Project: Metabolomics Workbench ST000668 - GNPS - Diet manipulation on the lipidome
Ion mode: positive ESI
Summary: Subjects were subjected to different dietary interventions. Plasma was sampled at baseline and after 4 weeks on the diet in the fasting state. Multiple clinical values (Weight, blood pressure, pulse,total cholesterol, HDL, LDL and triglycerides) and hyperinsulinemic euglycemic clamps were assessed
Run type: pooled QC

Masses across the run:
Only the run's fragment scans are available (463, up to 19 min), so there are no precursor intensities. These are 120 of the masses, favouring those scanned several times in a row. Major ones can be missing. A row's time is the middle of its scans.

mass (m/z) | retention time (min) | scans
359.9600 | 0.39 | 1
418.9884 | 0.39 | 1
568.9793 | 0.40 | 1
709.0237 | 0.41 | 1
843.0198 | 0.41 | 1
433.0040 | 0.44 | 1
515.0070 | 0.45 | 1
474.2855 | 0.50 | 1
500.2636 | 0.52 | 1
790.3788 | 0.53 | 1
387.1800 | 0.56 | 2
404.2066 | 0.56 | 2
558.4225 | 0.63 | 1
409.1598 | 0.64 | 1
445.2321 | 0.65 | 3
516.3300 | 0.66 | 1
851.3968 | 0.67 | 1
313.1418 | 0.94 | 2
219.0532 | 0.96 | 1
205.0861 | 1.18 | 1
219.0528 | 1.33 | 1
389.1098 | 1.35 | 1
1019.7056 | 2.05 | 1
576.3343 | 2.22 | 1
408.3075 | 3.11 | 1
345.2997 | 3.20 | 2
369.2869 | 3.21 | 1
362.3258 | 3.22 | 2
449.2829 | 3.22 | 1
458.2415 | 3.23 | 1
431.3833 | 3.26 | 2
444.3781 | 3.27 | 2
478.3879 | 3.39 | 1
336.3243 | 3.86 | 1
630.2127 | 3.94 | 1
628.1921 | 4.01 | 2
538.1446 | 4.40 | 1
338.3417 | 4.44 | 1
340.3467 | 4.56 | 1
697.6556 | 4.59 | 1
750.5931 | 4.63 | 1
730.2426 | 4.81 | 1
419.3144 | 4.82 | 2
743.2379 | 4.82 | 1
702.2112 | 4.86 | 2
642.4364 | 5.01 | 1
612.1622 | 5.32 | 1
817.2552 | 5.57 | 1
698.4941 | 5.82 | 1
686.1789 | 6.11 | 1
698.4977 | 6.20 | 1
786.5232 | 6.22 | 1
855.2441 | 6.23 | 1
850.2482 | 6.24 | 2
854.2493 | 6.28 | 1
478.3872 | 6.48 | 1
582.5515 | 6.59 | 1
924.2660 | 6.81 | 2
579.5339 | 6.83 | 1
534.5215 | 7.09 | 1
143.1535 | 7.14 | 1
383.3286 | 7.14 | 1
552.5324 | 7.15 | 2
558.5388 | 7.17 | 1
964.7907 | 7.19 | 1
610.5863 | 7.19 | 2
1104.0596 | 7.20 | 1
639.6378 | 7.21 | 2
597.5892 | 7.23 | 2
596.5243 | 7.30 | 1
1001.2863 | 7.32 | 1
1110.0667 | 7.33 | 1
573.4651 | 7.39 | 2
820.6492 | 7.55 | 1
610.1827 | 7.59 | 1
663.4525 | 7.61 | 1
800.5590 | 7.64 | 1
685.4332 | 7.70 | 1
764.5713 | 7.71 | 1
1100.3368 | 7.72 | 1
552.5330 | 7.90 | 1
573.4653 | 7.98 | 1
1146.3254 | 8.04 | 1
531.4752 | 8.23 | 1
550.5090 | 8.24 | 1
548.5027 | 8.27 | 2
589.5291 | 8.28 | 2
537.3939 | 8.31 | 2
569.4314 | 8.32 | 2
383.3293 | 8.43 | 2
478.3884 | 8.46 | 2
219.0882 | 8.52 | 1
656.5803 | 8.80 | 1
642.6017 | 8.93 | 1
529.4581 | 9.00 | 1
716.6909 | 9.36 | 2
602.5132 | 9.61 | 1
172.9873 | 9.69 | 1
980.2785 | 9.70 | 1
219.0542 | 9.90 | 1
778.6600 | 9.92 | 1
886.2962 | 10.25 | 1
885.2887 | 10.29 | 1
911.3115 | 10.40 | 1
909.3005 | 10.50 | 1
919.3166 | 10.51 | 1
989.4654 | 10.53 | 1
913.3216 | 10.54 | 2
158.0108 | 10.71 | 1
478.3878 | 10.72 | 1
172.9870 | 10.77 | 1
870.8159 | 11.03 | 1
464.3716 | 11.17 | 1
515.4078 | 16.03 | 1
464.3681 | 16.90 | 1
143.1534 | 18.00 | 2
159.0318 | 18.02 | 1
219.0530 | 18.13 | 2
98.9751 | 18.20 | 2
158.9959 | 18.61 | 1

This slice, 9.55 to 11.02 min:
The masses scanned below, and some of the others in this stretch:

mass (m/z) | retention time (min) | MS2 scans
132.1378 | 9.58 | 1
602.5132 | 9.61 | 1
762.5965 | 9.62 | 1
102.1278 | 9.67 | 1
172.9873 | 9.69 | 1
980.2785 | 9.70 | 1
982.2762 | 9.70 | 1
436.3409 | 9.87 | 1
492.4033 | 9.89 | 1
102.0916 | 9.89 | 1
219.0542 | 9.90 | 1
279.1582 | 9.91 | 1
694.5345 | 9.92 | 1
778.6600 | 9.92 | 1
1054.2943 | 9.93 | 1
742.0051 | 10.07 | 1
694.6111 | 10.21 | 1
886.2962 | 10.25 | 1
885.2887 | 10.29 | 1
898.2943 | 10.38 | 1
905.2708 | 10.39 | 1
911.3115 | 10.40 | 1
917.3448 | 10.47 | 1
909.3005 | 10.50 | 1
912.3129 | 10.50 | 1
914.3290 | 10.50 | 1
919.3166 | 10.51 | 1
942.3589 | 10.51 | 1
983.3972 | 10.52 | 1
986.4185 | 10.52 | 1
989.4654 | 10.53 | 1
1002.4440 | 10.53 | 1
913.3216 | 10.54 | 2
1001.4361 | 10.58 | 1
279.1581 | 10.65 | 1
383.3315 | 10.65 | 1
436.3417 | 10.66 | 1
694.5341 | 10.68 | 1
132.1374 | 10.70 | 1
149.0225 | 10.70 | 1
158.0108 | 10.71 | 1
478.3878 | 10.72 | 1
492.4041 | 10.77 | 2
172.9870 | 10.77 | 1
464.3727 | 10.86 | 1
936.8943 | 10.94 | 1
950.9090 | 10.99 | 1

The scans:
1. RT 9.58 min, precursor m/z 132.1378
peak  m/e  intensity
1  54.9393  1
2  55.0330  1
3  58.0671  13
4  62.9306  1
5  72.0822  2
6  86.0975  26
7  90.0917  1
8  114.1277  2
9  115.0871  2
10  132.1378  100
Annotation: Ion formula probably C7H18NO+. The call may need more than this one scan.

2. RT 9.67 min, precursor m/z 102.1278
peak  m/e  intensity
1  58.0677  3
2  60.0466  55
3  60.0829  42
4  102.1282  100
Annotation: Ion formula probably C6H16N+.

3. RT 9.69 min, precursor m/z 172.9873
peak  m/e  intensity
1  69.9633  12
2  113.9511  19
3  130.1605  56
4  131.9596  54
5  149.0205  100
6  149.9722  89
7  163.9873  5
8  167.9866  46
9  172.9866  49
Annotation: Likely inorganic or metal-containing ion. (p = 0.80)

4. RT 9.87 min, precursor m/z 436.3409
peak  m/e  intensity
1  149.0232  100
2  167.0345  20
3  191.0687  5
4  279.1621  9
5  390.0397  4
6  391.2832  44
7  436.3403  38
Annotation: C26H46NO4+; most likely C26H42O4 as [M+NH4]+. No structure assigned. (p = 0.93). Class: Benzene and substituted derivatives.
Fragment ions:
  436.3403 C26H46NO4+ (precursor)
  391.2832 C24H39O4+ (loss of C2H7N)
  167.0345 C8H7O4+
  149.0232 C8H5O3+

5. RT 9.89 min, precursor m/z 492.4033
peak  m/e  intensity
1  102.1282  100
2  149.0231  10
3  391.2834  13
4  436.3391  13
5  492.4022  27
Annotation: Ion formula probably C30H54NO4+. The call may need more than this one scan. (p = 0.52).
Fragment ions:
  492.4022 C30H54NO4+ (precursor)
  391.2834 C24H39O4+ (loss of C6H15N)
  149.0231 C8H5O3+

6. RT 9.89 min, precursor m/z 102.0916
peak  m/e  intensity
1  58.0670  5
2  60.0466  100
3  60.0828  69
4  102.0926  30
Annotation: Ion formula probably C5H12NO+. Much of the strong signal is not assigned to this ion.

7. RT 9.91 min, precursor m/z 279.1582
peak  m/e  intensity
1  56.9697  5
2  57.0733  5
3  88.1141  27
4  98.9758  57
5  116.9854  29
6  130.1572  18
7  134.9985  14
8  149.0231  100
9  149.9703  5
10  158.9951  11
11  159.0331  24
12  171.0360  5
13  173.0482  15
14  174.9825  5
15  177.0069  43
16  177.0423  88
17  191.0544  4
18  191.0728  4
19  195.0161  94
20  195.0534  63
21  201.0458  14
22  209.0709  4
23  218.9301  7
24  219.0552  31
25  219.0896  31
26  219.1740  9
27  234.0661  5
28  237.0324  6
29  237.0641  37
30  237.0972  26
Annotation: Composition C16H23O4+; not identified further. Possibly formed in the source. Much of the strong signal is not assigned to this ion.

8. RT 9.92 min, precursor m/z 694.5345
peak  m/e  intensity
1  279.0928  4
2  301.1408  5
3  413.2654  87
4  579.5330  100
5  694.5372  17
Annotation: Composition C37H77NO8P+; not identified further.

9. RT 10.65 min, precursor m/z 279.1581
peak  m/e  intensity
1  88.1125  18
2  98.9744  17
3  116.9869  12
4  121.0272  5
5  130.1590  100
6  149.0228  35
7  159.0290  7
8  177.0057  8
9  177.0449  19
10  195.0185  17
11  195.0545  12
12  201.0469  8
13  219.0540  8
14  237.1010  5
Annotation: Ion formula probably C16H23O4+. Much of the strong signal is not assigned to this ion.

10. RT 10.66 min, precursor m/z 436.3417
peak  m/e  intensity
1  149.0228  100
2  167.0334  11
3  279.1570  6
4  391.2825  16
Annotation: Ion formula probably C26H46NO4+. The call may need more than this one scan. (p = 0.57).
Fragment ions:
  391.2825 C24H39O4+ (loss of C2H7N)
  167.0334 C8H7O4+
  149.0228 C8H5O3+

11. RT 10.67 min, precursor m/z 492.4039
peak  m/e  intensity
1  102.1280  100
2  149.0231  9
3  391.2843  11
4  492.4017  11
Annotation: Ion formula probably C30H54NO4+. A better scan would help confirm this. (p = 0.78).
Fragment ions:
  492.4017 C30H54NO4+ (precursor)
  391.2843 C24H39O4+ (loss of C6H15N)
  149.0231 C8H5O3+

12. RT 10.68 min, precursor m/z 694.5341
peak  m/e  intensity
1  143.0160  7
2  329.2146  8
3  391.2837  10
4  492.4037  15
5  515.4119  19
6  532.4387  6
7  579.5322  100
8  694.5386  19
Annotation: Composition C37H77NO8P+; not identified further.

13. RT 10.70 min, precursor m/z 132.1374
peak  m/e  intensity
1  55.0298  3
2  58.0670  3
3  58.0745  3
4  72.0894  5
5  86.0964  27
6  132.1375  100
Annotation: C7H18NO+; most likely C7H17NO as [M+H]+. No structure assigned. (p = 0.82).
Fragment ions:
  132.1375 C7H18NO+ (precursor)
  86.0964 C5H12N+ (loss of C2H6O)

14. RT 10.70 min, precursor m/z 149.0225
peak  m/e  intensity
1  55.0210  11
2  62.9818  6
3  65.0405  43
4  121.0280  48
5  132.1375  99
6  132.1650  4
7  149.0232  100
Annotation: Ion formula probably C8H5O3+. Possibly formed in the source. Much of the strong signal is not assigned to this ion.

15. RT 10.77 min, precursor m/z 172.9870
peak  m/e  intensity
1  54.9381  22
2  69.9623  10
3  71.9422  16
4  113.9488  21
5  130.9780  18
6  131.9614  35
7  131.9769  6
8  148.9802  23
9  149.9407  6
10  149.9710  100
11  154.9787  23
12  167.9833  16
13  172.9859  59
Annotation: Likely inorganic or metal-containing ion. (p = 0.80)

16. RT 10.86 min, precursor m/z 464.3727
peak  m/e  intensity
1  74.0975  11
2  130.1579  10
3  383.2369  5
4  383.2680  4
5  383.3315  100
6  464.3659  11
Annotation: Ion formula probably C28H50NO4+. (p = 0.74).
Fragment ions:
  383.3315 C27H43O+

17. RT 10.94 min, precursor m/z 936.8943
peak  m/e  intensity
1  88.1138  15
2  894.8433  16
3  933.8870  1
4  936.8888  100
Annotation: Composition C59H118NO6+; not identified further.

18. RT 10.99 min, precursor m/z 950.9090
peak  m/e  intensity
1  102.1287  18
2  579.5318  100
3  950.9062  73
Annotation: C60H120NO6+; most likely C60H116O6 as [M+NH4]+. No structure assigned. (p = 1.00). Class: Glycerolipids.
Fragment ions:
  950.9062 C60H120NO6+ (precursor)
  579.5318 C37H71O4+

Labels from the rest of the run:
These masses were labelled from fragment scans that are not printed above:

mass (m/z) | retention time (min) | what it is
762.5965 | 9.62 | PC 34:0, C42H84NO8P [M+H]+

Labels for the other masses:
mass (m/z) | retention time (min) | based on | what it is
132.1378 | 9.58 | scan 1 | tentatively C7H18NO+
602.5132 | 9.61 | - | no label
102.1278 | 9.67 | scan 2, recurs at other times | tentatively C6H16N+ (perhaps background, or a peak's tail)
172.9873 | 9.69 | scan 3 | probably an inorganic or metal-containing ion
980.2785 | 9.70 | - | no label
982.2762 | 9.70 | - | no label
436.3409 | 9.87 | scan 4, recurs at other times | probably C26H42O4 [M+NH4]+ (perhaps background, or a peak's tail)
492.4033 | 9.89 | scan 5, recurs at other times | tentatively C30H54NO4+ (perhaps background, or a peak's tail)
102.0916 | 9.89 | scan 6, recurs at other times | tentatively C5H12NO+ (the spectrum may be mixed) (perhaps background, or a peak's tail)
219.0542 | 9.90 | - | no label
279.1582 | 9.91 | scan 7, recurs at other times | probably C16H23O4+ (the spectrum may be mixed) (perhaps background, or a peak's tail)
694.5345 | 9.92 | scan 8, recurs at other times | probably C37H77NO8P+ (perhaps background, or a peak's tail)
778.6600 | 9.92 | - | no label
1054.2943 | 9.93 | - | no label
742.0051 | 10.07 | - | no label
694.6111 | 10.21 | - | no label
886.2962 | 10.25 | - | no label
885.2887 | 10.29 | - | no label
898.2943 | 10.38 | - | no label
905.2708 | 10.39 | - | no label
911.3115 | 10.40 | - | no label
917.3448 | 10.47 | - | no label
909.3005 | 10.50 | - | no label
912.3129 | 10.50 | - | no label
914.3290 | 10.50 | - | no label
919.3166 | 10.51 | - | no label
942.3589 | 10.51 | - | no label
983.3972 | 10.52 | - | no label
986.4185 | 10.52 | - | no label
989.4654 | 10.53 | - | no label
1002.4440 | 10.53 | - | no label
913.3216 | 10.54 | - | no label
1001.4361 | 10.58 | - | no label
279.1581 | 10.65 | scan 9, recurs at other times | tentatively C16H23O4+ (the spectrum may be mixed) (perhaps background, or a peak's tail)
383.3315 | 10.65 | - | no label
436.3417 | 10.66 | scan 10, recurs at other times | tentatively C26H46NO4+ (perhaps background, or a peak's tail)
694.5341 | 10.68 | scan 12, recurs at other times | probably C37H77NO8P+ (perhaps background, or a peak's tail)
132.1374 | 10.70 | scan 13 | probably C7H17NO [M+H]+
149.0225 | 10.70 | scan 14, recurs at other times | tentatively C8H5O3+ (the spectrum may be mixed) (perhaps background, or a peak's tail)
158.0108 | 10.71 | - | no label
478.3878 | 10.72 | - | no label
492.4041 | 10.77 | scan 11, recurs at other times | tentatively C30H54NO4+ (perhaps background, or a peak's tail)
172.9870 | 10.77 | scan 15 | probably an inorganic or metal-containing ion
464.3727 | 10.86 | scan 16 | tentatively C28H50NO4+
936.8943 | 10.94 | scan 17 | probably C59H118NO6+
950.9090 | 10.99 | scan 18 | probably C60H116O6 [M+NH4]+